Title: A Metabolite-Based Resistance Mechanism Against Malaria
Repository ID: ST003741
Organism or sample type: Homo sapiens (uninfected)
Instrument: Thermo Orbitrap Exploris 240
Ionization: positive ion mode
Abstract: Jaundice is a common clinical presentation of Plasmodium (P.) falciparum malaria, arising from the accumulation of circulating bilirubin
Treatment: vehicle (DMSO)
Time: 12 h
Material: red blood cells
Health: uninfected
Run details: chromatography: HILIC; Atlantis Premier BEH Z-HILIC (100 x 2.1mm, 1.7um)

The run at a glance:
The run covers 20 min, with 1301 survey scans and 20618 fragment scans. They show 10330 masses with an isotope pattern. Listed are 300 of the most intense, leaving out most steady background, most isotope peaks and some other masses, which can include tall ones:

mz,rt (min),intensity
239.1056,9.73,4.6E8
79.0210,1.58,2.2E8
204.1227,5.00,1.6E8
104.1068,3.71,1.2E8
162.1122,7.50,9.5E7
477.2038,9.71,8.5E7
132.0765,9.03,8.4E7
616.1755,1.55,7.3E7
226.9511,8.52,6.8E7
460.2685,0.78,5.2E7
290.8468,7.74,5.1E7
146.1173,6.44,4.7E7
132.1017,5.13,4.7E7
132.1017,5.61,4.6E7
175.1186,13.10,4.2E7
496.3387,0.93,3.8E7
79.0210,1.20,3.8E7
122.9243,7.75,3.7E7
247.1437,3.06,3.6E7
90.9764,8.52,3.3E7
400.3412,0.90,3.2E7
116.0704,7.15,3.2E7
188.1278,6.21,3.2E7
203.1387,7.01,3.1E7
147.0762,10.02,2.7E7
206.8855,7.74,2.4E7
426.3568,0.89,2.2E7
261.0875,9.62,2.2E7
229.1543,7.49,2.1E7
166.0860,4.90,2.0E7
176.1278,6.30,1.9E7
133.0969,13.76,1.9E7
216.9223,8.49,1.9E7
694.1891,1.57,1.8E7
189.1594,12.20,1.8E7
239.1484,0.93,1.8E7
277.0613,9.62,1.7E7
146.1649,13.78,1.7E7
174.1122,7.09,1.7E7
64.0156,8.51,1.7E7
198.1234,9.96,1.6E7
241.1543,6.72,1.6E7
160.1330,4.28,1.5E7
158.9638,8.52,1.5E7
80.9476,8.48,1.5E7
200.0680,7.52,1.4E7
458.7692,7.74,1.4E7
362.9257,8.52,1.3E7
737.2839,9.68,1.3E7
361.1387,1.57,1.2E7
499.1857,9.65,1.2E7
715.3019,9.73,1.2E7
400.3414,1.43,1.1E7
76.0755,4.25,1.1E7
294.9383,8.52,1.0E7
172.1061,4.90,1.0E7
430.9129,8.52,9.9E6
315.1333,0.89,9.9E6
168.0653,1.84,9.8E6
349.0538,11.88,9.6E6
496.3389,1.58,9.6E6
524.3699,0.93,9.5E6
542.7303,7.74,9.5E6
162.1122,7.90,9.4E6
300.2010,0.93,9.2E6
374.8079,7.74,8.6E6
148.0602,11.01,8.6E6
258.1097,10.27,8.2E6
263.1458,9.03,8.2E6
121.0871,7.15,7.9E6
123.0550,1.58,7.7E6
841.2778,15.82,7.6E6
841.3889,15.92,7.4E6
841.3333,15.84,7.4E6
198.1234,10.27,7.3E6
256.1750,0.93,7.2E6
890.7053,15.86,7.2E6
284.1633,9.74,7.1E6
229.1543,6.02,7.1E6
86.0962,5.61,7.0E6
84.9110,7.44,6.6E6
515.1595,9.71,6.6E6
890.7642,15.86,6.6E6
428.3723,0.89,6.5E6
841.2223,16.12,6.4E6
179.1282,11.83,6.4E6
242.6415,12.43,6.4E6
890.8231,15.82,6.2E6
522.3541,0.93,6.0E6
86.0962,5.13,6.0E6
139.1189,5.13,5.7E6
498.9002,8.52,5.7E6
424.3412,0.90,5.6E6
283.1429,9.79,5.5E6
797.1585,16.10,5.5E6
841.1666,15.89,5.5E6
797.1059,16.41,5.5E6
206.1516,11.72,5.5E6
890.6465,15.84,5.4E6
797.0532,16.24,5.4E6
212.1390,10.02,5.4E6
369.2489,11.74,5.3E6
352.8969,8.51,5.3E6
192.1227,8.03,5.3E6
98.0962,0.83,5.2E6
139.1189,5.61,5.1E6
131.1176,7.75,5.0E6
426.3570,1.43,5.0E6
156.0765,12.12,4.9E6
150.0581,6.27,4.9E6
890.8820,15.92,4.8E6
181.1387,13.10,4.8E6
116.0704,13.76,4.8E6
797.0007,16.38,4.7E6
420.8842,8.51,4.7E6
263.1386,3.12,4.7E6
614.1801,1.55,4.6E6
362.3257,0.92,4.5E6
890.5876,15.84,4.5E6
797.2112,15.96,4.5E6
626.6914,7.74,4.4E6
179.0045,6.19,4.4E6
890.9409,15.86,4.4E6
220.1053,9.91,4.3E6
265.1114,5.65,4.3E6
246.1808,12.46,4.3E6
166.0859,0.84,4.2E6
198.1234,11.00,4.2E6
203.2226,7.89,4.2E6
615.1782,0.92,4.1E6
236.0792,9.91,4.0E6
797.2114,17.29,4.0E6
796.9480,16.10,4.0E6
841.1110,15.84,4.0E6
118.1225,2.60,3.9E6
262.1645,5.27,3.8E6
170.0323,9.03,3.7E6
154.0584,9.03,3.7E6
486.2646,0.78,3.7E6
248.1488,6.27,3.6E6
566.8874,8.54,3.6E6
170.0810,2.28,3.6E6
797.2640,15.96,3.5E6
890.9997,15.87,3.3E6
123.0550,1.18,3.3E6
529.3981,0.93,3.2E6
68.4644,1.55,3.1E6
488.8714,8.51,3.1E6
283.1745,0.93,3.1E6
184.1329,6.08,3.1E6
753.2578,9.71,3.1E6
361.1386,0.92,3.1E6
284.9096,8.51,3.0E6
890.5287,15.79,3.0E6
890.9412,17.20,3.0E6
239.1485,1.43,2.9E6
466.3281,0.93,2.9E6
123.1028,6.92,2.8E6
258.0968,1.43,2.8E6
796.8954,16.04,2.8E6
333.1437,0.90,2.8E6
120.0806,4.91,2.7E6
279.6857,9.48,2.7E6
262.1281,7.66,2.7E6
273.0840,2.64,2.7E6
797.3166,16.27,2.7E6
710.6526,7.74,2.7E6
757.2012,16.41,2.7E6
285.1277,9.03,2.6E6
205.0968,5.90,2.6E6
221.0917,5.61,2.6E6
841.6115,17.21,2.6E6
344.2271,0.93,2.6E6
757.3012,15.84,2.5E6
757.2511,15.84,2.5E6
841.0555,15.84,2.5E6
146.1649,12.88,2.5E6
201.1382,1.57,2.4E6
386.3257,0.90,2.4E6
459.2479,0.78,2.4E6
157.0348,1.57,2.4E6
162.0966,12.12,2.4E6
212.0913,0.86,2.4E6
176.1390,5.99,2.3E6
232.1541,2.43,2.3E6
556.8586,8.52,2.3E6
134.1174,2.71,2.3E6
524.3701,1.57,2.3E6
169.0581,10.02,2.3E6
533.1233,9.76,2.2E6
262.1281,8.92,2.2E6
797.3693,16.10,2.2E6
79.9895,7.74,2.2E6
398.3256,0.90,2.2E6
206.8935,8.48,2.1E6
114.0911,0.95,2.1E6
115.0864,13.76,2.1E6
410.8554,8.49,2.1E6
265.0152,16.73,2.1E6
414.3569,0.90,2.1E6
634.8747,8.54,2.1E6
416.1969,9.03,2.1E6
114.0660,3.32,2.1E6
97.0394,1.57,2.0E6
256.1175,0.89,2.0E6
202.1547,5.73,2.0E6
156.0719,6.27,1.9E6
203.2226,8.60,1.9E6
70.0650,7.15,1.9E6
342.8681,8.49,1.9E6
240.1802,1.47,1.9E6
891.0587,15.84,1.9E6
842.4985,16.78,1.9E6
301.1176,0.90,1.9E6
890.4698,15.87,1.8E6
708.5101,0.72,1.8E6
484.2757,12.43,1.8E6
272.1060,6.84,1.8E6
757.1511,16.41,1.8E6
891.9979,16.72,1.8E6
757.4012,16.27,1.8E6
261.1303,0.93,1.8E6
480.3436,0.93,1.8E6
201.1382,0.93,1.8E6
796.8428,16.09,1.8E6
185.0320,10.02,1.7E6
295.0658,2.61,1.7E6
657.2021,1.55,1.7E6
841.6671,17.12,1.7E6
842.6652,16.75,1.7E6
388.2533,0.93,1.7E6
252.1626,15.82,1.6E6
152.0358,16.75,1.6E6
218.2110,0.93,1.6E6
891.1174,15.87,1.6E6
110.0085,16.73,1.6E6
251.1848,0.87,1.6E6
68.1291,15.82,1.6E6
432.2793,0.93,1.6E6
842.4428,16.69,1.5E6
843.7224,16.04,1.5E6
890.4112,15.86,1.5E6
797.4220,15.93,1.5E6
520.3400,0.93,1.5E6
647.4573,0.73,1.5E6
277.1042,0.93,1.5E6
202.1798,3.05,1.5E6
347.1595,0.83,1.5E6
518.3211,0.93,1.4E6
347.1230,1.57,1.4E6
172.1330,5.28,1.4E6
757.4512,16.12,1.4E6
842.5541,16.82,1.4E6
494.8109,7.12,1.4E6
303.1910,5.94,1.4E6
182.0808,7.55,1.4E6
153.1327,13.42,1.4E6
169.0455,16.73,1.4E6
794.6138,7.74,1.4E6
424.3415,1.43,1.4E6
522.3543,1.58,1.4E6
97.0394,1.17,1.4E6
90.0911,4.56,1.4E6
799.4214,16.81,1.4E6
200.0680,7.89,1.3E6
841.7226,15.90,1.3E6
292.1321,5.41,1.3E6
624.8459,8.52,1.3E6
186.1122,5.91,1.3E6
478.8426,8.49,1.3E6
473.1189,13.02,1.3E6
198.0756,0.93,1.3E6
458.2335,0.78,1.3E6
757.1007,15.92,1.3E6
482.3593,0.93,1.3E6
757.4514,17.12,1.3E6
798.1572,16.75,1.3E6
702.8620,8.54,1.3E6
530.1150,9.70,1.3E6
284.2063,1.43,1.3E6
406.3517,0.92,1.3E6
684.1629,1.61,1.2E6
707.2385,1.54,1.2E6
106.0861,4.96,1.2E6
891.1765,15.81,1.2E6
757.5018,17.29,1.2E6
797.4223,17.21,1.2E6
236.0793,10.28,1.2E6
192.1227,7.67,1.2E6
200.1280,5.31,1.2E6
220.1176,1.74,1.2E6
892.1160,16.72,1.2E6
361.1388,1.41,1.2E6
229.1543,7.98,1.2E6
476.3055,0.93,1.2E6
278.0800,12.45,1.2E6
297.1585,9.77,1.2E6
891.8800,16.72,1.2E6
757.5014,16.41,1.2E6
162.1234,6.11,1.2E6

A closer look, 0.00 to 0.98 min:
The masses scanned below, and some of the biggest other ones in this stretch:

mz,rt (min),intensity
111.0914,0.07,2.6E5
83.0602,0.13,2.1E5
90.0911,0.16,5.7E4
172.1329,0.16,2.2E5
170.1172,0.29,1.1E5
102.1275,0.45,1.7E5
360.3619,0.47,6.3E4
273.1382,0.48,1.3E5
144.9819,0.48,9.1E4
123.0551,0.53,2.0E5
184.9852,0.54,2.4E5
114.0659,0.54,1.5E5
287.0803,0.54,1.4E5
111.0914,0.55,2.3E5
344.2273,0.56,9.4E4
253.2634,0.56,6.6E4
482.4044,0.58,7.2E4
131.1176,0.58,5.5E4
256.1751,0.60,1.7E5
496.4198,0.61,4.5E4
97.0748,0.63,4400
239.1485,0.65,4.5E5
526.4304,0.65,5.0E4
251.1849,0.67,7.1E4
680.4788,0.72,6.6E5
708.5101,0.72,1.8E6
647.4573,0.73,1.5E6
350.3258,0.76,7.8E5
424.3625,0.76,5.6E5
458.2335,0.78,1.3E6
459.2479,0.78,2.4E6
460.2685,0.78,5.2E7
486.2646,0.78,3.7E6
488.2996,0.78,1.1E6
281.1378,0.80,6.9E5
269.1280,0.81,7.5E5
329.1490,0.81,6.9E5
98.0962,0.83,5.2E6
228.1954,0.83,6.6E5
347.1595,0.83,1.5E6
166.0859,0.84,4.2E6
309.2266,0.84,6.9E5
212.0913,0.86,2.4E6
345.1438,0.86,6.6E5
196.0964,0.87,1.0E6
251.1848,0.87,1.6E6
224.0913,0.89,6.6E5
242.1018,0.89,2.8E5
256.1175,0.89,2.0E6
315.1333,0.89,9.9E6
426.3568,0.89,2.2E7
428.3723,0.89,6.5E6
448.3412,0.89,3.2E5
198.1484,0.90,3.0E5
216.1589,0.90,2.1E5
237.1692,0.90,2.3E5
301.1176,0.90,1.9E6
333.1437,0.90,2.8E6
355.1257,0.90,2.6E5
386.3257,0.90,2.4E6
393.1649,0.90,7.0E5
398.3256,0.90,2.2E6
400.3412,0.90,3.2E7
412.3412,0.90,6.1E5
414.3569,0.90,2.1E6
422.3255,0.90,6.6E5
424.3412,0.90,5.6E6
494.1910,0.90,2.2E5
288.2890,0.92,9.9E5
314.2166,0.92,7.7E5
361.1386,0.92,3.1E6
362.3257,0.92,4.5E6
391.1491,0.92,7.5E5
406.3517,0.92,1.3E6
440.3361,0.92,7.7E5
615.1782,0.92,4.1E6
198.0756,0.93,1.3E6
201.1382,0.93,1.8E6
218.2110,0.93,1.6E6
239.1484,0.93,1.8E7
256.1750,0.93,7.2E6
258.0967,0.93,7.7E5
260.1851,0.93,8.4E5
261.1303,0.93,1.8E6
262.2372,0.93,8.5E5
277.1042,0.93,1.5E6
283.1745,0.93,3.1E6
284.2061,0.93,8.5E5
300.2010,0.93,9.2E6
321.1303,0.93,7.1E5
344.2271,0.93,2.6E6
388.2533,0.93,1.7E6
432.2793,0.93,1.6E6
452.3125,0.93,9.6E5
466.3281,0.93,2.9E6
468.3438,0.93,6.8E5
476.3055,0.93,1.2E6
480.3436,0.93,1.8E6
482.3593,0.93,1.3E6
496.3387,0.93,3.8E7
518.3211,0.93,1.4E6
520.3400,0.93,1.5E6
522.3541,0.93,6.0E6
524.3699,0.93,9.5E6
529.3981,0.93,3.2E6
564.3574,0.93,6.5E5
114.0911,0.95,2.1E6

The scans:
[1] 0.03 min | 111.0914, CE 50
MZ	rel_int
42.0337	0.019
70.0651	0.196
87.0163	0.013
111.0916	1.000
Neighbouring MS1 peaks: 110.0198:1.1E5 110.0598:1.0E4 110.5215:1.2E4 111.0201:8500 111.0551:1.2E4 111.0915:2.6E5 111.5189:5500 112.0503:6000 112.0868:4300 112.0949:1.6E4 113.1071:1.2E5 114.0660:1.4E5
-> The ion is C6H11N2+. Estimated probability 0.99.
Peaks: m/z 111.0916 C6H11N2+ (precursor) | m/z 70.0651 C4H8N+ | m/z 42.0337 C2H4N+

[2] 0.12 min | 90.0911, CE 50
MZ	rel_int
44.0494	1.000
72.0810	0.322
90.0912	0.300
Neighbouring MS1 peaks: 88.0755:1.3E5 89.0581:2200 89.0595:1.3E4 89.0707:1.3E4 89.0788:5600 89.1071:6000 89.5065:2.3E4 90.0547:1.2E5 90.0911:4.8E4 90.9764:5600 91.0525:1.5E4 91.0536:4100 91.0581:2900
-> C4H12NO+; most likely C4H11NO as [M+H]+. No structure assigned. Estimated probability 0.99. Likely class: Organonitrogen compounds.
Candidates for C4H11NO [M+H]+, with the chance of each: Dimethylethanolamine, CN(C)CCO (0.38) | 2-(ethylamino)ethanol, CCNCCO (0.12) | 3-(methylamino)propan-1-ol, CNCCCO (0.04) | something else (0.46)
Peaks: m/z 90.0912 C4H12NO+ (precursor) | m/z 72.0810 C4H10N+ | m/z 44.0494 C2H6N+

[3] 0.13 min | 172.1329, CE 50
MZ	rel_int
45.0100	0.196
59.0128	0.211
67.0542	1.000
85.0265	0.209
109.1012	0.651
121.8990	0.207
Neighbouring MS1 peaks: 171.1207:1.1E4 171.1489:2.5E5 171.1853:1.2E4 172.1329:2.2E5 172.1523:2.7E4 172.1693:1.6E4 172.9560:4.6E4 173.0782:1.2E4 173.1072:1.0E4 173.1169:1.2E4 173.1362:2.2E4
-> The ion is C9H18NO2+. Estimated probability 0.97.
Peaks: m/z 109.1012 C8H13+ | m/z 67.0542 C5H7+ | m/z 59.0128 C2H3O2+

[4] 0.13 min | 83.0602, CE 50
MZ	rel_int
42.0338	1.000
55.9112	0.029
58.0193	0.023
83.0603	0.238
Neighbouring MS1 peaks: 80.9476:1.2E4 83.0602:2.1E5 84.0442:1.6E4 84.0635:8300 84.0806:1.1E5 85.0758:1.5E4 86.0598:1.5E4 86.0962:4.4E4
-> The ion is C4H7N2+. Estimated probability 1.00.
Peaks: m/z 83.0603 C4H7N2+ (precursor) | m/z 42.0338 C2H4N+

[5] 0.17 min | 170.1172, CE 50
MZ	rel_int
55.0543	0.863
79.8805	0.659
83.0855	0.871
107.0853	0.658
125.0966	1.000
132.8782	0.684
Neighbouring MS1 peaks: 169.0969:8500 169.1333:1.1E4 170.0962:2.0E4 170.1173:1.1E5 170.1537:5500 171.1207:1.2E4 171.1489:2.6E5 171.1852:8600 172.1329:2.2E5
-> The ion is C9H16NO2+. Estimated probability 0.98.
Peaks: m/z 125.0966 C8H13O+ | m/z 107.0853 C8H11+ | m/z 83.0855 C6H11+ | m/z 55.0543 C4H7+

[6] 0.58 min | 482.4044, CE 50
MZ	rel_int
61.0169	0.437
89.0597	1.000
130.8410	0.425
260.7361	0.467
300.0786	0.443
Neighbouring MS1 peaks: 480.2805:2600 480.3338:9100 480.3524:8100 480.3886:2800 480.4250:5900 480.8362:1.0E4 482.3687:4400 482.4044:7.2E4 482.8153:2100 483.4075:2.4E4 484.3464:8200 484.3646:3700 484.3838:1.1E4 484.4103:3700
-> The ion is C25H56NO7+. A better scan would help confirm this.

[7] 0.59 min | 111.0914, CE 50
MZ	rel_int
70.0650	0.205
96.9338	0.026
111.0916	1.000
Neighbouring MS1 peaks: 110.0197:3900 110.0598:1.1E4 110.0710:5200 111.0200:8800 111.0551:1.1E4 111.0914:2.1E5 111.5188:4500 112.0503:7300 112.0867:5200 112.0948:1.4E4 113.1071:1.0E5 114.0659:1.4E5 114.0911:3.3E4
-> The ion is C6H11N2+. A better scan would help confirm this. Estimated probability 0.97.
Peaks: m/z 111.0916 C6H11N2+ (precursor) | m/z 70.0650 C4H8N+

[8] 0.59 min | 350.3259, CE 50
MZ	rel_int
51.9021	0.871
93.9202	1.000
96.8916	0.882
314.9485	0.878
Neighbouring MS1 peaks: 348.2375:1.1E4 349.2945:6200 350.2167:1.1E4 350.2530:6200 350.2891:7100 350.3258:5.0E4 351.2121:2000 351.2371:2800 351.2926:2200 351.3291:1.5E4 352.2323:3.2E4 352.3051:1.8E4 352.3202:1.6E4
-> The ion is C19H44NO4+. A better scan would help confirm this. Much of the strong signal is not assigned to this ion.

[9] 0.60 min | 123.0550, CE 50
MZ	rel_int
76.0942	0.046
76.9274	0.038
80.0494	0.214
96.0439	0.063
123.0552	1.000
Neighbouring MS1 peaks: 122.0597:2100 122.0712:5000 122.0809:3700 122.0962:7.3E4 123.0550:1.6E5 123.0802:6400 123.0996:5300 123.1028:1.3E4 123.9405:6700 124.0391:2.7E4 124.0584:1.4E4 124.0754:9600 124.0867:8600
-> Tentatively Isonicotinamide, NC(=O)c1ccncc1 or a related isomer (C6H6N2O, [M+H]+). Estimated probability 0.53.
Peaks: m/z 123.0552 C6H7N2O+ (precursor) | m/z 96.0439 C5H6NO+ | m/z 80.0494 C5H6N+

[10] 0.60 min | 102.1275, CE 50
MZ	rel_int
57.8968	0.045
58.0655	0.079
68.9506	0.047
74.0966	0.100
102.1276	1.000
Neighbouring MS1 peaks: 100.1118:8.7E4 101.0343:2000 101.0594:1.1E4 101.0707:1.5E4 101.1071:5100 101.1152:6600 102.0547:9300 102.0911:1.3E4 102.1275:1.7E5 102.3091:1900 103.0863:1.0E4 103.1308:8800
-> C6H16N+; most likely C6H15N as [M+H]+. No structure assigned. Estimated probability 0.84.
Candidates for C6H15N [M+H]+, with the chance of each: Triethylamine, CCN(CC)CC (0.41) | hexylamine, CCCCCCN (0.25) | 1,3-Dimethylbutylamine, CC(C)CC(C)N (0.04) | something else (0.30)
Peaks: m/z 102.1276 C6H16N+ (precursor) | m/z 74.0966 C4H12N+ | m/z 58.0655 C3H8N+

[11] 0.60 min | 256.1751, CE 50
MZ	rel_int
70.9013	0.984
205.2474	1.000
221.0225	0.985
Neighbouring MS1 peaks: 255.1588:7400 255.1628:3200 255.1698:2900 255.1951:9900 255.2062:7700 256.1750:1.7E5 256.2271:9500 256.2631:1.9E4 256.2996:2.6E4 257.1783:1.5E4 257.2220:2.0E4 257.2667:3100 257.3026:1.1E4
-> The ion is C10H26NO6+. Another ion of the same compound would help confirm this. Much of the strong signal is not assigned to this ion.

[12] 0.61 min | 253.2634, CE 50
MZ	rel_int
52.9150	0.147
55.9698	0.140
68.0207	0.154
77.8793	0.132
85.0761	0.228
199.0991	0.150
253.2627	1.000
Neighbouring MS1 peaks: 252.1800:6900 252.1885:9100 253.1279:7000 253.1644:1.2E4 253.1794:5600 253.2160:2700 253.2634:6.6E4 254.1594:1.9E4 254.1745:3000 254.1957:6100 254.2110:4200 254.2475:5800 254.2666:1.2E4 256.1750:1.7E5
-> Best ion formula, uncertain: C16H33N2+. A better scan would help confirm this.

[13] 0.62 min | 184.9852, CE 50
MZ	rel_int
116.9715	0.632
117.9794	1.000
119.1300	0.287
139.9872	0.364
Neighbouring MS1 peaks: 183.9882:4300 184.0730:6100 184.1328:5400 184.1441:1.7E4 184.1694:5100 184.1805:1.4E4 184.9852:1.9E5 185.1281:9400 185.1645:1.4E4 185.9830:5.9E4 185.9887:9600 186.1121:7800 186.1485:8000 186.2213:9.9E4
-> Reads as inorganic or metal-containing ion. Estimated probability 0.65.

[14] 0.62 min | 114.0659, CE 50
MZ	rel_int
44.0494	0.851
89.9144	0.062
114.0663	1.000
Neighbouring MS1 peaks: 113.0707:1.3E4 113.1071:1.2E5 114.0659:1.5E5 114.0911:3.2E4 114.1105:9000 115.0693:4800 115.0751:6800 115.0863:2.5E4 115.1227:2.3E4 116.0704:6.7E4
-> Likely Creatinine, CN1CC(=O)NC1=N (C4H7N3O, [M+H]+). A better scan would help confirm this. Estimated probability 0.74.
Candidates for C4H7N3O [M+H]+, with the chance of each: Creatinine, CN1CC(=O)NC1=N (0.74) | something else (0.26)
Peaks: m/z 114.0663 C4H8N3O+ (precursor) | m/z 44.0494 C2H6N+

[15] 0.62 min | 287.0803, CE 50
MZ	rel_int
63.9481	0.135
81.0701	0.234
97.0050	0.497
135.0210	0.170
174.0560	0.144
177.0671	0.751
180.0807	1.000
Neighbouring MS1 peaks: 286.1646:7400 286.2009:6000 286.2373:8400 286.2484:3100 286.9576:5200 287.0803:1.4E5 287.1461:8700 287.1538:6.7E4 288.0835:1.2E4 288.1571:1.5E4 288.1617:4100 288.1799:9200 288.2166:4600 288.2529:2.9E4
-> C9H21O6P2+; most likely C9H20O6P2 as [M+H]+. No structure assigned. Estimated probability 0.73.
Candidates for C9H20O6P2 [M+H]+, with the chance of each: CCC1(COP(C)(=O)OC)COP(C)(=O)OC1 (0.40) | something else (0.60)
Peaks: m/z 177.0671 C7H14O3P+ | m/z 135.0210 C4H8O3P+ | m/z 97.0050 CH6O3P+ | m/z 81.0701 C6H9+

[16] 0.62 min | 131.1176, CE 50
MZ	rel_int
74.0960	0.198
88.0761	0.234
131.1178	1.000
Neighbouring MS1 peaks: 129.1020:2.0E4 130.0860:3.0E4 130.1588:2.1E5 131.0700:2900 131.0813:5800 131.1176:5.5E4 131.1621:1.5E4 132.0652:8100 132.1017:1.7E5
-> C6H15N2O+; most likely C6H14N2O as [M+H]+. No structure assigned. A better scan would help confirm this. Estimated probability 0.74.
Peaks: m/z 131.1178 C6H15N2O+ (precursor) | m/z 88.0761 C4H10NO+ | m/z 74.0960 C4H12N+

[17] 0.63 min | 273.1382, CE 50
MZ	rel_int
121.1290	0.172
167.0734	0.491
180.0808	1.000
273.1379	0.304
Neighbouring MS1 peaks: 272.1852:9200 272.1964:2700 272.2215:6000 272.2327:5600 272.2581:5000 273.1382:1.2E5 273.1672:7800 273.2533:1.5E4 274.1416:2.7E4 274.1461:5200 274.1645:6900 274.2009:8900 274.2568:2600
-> The ion is C19H17N2+. A better scan would help confirm this. Estimated probability 0.94.
Candidates for C19H16N2 [M+H]+, with the chance of each: N,N'-diphenylbenzenecarboximidamide, c1ccc(N=C(Nc2ccccc2)c2ccccc2)cc1 (0.11) | N-(benzhydrylideneamino)aniline, c1ccc(NN=C(c2ccccc2)c2ccccc2)cc1 (0.03) | something else (0.86)
Peaks: m/z 273.1379 C19H17N2+ (precursor) | m/z 180.0808 C13H10N+ | m/z 167.0734 C12H9N+•

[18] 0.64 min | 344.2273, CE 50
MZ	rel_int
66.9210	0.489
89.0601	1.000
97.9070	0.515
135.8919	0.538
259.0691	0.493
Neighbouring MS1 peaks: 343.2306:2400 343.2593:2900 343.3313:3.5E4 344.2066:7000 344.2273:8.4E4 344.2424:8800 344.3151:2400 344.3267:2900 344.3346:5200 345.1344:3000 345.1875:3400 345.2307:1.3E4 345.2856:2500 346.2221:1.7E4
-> Tentatively heptaethylene glycol, OCCOCCOCCOCCOCCOCCOCCO (C14H30O8, [M+NH4]+). Much of the strong signal is not assigned to this ion.

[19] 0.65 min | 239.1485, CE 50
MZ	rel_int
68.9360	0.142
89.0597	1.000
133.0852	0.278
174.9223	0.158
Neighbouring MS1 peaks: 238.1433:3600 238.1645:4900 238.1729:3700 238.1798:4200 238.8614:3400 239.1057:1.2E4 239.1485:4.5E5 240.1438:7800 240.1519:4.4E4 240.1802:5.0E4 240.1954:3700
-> Tentatively pentaethylene glycol, OCCOCCOCCOCCOCCO (C10H22O6, [M+H]+). Estimated probability 0.59.
Candidates for C10H22O6 [M+H]+, with the chance of each: pentaethylene glycol, OCCOCCOCCOCCOCCO (0.59) | something else (0.41)
Peaks: m/z 133.0852 C6H13O3+ | m/z 89.0597 C4H9O2+

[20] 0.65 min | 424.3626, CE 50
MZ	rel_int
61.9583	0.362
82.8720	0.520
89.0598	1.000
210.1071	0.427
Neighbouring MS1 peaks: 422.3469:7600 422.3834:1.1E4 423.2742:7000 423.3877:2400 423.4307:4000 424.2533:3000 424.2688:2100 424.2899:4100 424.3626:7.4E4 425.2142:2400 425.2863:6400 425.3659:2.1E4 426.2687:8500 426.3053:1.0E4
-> Best ion formula, uncertain: C22H50NO6+. A better scan would help confirm this. Much of the strong signal is not assigned to this ion.

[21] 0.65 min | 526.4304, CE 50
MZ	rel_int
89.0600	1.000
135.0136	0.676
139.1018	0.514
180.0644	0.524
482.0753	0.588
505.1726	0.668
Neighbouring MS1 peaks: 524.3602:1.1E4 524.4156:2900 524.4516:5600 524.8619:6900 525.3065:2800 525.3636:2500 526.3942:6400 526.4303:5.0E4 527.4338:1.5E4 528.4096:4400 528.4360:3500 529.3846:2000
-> The ion is C27H60NO8+. A better scan would help confirm this. Much of the strong signal is not assigned to this ion.

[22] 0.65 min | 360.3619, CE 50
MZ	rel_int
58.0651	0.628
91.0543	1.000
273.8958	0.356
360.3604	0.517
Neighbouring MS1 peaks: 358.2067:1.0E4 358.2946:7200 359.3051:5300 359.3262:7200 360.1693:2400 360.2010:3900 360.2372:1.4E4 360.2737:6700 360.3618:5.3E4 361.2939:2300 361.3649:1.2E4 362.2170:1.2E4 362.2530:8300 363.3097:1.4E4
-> Tentatively Cetalkonium, CCCCCCCCCCCCCCCC[N+](C)(C)Cc1ccccc1 or a related isomer (C25H46N, [M]+). Estimated probability 0.63. Likely class: Benzene and substituted derivatives.
Peaks: m/z 360.3604 C25H46N+ (precursor) | m/z 91.0543 C7H7+ | m/z 58.0651 C3H8N+

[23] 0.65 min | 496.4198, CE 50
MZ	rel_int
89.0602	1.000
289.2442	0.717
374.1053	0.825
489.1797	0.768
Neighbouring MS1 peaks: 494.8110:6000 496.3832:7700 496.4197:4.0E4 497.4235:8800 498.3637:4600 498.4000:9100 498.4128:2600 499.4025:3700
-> Best ion formula, uncertain: C26H58NO7+. A better scan would help confirm this.

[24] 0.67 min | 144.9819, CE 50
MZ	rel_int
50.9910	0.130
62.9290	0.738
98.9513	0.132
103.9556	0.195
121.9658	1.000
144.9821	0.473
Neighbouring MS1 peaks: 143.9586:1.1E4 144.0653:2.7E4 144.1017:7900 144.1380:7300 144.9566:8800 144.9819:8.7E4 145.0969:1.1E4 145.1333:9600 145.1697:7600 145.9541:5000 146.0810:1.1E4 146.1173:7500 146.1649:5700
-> Reads as inorganic or metal-containing ion. Estimated probability 0.65.

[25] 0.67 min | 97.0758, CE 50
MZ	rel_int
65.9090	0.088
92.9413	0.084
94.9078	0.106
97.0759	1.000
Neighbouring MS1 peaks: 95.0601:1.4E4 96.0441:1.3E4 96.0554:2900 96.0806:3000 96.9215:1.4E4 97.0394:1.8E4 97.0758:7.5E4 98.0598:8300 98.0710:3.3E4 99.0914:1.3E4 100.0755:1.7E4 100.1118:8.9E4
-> Best ion formula, uncertain: C5H9N2+.

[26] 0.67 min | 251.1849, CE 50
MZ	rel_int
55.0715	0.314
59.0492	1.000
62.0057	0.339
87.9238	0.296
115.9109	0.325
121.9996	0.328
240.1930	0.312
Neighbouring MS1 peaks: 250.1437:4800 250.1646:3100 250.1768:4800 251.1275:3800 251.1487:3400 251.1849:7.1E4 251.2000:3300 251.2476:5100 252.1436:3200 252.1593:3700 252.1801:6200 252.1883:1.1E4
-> Best ion formula, uncertain: C12H27O5+. A better scan would help confirm this. Much of the strong signal is not assigned to this ion.

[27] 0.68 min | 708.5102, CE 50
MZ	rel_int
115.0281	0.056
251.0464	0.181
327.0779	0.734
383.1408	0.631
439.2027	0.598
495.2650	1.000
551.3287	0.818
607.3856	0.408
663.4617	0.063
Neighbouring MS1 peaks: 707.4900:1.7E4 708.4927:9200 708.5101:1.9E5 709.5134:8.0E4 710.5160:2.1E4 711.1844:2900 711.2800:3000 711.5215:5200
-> Candidate ion formulas, none certain: C44H71NO4P+ 0.31.

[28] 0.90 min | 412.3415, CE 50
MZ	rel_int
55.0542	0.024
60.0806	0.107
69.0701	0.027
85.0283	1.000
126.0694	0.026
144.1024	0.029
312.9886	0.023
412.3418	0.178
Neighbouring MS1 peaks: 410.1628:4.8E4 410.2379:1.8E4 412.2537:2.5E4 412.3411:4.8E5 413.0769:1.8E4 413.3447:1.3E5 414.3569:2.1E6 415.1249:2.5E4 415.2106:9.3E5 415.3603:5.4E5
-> The ion is C24H46NO4+. Estimated probability 1.00. Likely class: Fatty Acyls.
Peaks: m/z 412.3418 C24H46NO4+ (precursor) | m/z 85.0283 C4H5O2+ | m/z 60.0806 C3H10N+

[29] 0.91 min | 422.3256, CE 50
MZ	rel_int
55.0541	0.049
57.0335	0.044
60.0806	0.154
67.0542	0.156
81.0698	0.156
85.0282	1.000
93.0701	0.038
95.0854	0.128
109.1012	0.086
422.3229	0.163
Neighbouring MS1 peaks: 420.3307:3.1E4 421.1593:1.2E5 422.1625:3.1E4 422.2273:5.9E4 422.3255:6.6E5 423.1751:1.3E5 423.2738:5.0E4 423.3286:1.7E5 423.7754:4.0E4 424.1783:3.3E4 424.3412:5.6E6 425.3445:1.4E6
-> The ion is C25H44NO4+. Estimated probability 1.00. Likely class: Fatty Acyls.
Peaks: m/z 422.3229 C25H44NO4+ (precursor) | m/z 109.1012 C8H13+ | m/z 95.0854 C7H11+ | m/z 85.0282 C4H5O2+ | m/z 81.0698 C6H9+ | m/z 67.0542 C5H7+ | m/z 60.0806 C3H10N+ | m/z 57.0335 C3H5O+ | m/z 55.0541 C4H7+

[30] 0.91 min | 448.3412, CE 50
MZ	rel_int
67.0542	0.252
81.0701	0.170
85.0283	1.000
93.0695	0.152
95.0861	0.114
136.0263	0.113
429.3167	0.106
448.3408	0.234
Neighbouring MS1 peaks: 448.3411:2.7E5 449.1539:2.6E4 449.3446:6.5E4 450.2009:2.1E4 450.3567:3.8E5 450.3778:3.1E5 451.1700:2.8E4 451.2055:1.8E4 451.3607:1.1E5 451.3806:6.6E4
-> The ion is C27H46NO4+. Estimated probability 1.00.
Peaks: m/z 448.3408 C27H46NO4+ (precursor) | m/z 95.0861 C7H11+ | m/z 93.0695 C7H9+ | m/z 85.0283 C4H5O2+ | m/z 81.0701 C6H9+ | m/z 67.0542 C5H7+

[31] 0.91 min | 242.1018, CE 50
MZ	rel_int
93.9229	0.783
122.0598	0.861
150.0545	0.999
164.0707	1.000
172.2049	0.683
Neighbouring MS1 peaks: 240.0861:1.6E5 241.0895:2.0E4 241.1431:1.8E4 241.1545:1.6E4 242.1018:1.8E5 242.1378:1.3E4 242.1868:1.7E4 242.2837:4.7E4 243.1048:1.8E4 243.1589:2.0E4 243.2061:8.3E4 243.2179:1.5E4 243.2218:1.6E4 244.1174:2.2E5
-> The ion is C11H16NO5+. Estimated probability 0.95.
Candidates for C11H15NO5 [M+H]+, with the chance of each: CC(=O)OCC1NC(C(C)=O)=CC(=O)CC1O (in silico) (0.09) | COCc1ccc(C=O)n1CC(O)CC(=O)O (in silico) (0.03) | something else (0.88)
Peaks: m/z 164.0707 C9H10NO2+ | m/z 150.0545 C8H8NO2+ | m/z 122.0598 C7H8NO+

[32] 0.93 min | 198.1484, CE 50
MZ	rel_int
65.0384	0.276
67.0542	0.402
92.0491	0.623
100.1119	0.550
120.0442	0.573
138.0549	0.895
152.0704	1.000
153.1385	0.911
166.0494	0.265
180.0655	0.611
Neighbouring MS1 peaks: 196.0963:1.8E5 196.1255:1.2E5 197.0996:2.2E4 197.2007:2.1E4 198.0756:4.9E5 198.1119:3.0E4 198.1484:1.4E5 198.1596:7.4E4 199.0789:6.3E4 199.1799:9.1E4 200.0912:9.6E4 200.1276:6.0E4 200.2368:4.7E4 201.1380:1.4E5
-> Best ion formula, uncertain: C11H20NO2+. A better scan would help confirm this. Much of the strong signal is not assigned to this ion. The spectrum may be mixed.

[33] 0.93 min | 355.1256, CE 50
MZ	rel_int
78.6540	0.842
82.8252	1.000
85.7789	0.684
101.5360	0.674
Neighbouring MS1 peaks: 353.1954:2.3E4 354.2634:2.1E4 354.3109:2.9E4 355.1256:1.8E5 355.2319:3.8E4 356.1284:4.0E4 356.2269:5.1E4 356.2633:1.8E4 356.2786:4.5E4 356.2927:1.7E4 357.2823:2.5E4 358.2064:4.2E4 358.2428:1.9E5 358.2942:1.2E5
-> Best ion formula, uncertain: C17H20N2NaO5+. Another ion of the same compound would help confirm this. Much of the strong signal is not assigned to this ion.

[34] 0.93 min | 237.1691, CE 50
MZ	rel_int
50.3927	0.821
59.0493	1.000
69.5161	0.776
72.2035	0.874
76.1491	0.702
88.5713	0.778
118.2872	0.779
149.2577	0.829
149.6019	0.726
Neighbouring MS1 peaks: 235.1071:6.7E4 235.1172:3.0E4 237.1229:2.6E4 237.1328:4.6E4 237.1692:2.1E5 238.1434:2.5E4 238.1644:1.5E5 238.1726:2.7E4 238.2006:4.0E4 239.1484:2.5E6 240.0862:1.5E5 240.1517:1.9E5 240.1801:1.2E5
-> The ion is C11H25O5+. A better scan would help confirm this. Much of the strong signal is not assigned to this ion.

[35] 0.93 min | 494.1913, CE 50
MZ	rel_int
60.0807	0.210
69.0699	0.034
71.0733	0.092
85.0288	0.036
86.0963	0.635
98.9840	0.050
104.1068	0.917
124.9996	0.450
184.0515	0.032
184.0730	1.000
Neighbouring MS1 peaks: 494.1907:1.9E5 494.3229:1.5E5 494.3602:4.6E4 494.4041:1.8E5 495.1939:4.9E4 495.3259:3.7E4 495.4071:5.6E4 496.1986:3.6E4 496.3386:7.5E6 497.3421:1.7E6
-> By mass alone: 104.1068 C5H14NO+, 86.0963 C5H12N+, 60.0807 C3H10N+. Commonly read as 104.1068 (choline), though other structures fit. The spectrum may be mixed.

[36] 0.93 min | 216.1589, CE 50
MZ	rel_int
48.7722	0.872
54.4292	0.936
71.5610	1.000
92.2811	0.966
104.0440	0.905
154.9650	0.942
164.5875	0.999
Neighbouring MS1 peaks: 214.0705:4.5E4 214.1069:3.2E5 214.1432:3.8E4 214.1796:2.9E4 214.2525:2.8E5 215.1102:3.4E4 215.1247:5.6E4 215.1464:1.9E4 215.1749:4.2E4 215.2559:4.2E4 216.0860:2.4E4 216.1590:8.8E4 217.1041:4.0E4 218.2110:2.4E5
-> Best ion formula, uncertain: C11H22NO3+. A better scan would help confirm this. Much of the strong signal is not assigned to this ion.

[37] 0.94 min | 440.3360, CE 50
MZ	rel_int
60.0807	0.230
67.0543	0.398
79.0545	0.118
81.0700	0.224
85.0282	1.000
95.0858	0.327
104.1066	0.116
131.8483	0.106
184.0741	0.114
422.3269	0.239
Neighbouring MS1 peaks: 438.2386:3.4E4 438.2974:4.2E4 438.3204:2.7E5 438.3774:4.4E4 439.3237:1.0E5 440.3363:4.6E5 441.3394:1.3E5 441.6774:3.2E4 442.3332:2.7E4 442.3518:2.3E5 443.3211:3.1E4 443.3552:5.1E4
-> Lipid: CAR 18:2;O (C25H45NO5, [M+H]+).
Peaks: m/z 422.3269 C25H44NO4+ | m/z 104.1066 C5H14NO+ | m/z 95.0858 C7H11+ | m/z 85.0282 C4H5O2+ | m/z 81.0700 C6H9+ | m/z 79.0545 C6H7+ | m/z 67.0543 C5H7+ | m/z 60.0807 C3H10N+

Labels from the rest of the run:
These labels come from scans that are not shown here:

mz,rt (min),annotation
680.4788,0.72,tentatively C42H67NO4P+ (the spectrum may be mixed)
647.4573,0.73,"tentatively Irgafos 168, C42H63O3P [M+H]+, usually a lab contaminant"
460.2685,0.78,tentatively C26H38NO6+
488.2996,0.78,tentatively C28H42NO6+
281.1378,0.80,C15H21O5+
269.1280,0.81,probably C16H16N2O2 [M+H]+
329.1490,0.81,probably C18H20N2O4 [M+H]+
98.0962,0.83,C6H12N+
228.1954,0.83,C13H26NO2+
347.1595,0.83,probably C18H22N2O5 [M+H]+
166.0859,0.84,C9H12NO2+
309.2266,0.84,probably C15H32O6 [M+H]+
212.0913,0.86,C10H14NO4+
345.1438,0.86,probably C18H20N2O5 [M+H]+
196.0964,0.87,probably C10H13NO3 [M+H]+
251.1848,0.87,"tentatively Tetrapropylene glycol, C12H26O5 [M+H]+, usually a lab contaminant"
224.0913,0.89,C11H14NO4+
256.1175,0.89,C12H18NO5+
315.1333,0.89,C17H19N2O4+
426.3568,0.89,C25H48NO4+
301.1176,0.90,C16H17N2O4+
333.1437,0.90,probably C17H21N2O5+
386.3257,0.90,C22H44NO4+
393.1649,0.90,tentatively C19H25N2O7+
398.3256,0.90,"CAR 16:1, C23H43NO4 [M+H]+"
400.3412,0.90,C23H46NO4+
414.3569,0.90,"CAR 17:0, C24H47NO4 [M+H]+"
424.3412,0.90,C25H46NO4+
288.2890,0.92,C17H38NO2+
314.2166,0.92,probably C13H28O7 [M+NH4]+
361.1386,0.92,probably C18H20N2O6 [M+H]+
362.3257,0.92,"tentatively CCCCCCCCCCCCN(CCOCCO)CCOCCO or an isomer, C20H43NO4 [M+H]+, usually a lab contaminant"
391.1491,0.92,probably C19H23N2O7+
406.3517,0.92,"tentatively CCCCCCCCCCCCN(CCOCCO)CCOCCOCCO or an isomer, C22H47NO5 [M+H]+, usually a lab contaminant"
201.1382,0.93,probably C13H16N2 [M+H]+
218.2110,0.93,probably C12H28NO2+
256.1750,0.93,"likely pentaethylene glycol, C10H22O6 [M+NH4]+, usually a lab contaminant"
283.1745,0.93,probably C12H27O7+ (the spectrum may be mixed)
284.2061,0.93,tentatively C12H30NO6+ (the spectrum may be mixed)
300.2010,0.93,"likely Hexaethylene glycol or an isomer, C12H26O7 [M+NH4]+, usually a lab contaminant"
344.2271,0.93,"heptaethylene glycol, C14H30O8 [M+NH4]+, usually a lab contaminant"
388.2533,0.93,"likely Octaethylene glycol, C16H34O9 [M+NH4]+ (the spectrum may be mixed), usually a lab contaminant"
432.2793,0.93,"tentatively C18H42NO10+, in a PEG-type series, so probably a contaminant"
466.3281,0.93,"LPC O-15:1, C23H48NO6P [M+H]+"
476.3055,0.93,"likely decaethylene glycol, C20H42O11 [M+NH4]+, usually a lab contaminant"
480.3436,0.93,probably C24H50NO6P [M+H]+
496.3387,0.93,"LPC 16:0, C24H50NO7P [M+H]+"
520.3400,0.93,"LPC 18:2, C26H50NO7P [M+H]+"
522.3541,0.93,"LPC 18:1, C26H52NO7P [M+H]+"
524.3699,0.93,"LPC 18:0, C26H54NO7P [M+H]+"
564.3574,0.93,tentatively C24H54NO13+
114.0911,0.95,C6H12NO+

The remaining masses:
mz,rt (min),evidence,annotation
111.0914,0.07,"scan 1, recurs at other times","C6H11N2+ (perhaps background, or a peak's tail)"
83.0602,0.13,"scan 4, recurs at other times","C4H7N2+ (perhaps background, or a peak's tail)"
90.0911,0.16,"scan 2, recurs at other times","probably C4H11NO [M+H]+ (perhaps background, or a peak's tail)"
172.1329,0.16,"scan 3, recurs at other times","C9H18NO2+ (perhaps background, or a peak's tail)"
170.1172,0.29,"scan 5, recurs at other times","C9H16NO2+ (perhaps background, or a peak's tail)"
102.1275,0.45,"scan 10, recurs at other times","probably C6H15N [M+H]+ (perhaps background, or a peak's tail)"
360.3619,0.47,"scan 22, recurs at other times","tentatively Cetalkonium or an isomer, C25H46N [M]+, usually a lab contaminant (perhaps background, or a peak's tail)"
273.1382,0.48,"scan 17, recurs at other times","probably C19H17N2+ (perhaps background, or a peak's tail)"
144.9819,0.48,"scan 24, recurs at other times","probably an inorganic or metal-containing ion (perhaps background, or a peak's tail)"
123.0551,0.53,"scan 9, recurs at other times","tentatively Isonicotinamide or an isomer, C6H6N2O [M+H]+ (perhaps background, or a peak's tail)"
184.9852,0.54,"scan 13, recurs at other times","probably an inorganic or metal-containing ion (perhaps background, or a peak's tail)"
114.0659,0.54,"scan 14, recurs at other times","likely Creatinine, C4H7N3O [M+H]+ (perhaps background, or a peak's tail)"
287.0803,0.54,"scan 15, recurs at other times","probably C9H20O6P2 [M+H]+ (perhaps background, or a peak's tail)"
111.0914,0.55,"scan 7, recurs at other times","probably C6H11N2+ (perhaps background, or a peak's tail)"
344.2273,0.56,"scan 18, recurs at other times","tentatively heptaethylene glycol, C14H30O8 [M+NH4]+ (the spectrum may be mixed), usually a lab contaminant (perhaps background, or a peak's tail)"
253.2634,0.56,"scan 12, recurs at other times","tentatively C16H33N2+ (perhaps background, or a peak's tail)"
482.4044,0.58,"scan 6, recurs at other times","probably C25H56NO7+ (perhaps background, or a peak's tail)"
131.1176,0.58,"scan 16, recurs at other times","probably C6H14N2O [M+H]+ (perhaps background, or a peak's tail)"
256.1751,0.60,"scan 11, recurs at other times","probably C10H26NO6+ (the spectrum may be mixed) (perhaps background, or a peak's tail)"
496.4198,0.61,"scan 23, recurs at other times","tentatively C26H58NO7+ (perhaps background, or a peak's tail)"
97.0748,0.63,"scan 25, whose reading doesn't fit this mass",no label
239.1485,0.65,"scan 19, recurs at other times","tentatively pentaethylene glycol, C10H22O6 [M+H]+, usually a lab contaminant (perhaps background, or a peak's tail)"
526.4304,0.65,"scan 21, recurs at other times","probably C27H60NO8+ (the spectrum may be mixed) (perhaps background, or a peak's tail)"
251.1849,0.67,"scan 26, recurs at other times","tentatively C12H27O5+ (the spectrum may be mixed) (perhaps background, or a peak's tail)"
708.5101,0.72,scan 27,no label
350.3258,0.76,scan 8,probably C19H44NO4+ (the spectrum may be mixed)
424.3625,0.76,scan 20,"tentatively C22H50NO6+ (the spectrum may be mixed), in a PEG-type series, so probably a contaminant"
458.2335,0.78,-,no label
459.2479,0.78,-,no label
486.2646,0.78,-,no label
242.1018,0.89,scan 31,C11H16NO5+
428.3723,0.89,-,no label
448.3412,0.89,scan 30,C27H46NO4+
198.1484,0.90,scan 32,tentatively C11H20NO2+ (the spectrum may be mixed)
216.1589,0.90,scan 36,tentatively C11H22NO3+ (the spectrum may be mixed)
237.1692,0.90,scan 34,probably C11H25O5+ (the spectrum may be mixed)
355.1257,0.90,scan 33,tentatively C17H20N2NaO5+ (the spectrum may be mixed)
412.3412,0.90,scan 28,C24H46NO4+
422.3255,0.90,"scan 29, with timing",probably [M+H-H2O]+ of the molecule that gives 440.3361 (CAR 18:2;O)
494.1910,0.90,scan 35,no label
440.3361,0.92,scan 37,"CAR 18:2;O, C25H45NO5 [M+H]+"
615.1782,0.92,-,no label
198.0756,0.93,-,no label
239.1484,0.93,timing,"probably [M+H]+ of the molecule that gives 256.1750 (likely pentaethylene glycol), usually a lab contaminant"
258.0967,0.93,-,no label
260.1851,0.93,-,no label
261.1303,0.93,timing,"probably [M+Na]+ of the molecule that gives 256.1750 (likely pentaethylene glycol), usually a lab contaminant"
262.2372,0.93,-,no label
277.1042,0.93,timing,"probably [M+K]+ of the molecule that gives 256.1750 (likely pentaethylene glycol), usually a lab contaminant"
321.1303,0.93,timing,"probably [M+K]+ of the molecule that gives 300.2010 (likely Hexaethylene glycol or an isomer), usually a lab contaminant"
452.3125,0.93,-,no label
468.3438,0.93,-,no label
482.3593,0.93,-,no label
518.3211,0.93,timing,probably [M+Na]+ of the molecule that gives 496.3387 (LPC 16:0)
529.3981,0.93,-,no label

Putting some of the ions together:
- At 0.92 min, 2 masses probably come from one molecule, CAR 18:2;O (C25H45NO5): 440.3361 [M+H]+ and 422.3255 [M+H-H2O]+.
- At 0.93 min, 2 masses probably come from one molecule, LPC 16:0 (C24H50NO7P): 496.3387 [M+H]+ and 518.3211 [M+Na]+.
- At 0.93 min, 2 masses probably come from one molecule, likely Hexaethylene glycol or an isomer (C12H26O7), usually a lab contaminant: 300.2010 [M+NH4]+ and 321.1303 [M+K]+.
- At 0.93 min, 4 masses probably come from one molecule, likely pentaethylene glycol (C10H22O6), usually a lab contaminant: 256.1750 [M+NH4]+, 239.1484 [M+H]+, 261.1303 [M+Na]+ and 277.1042 [M+K]+.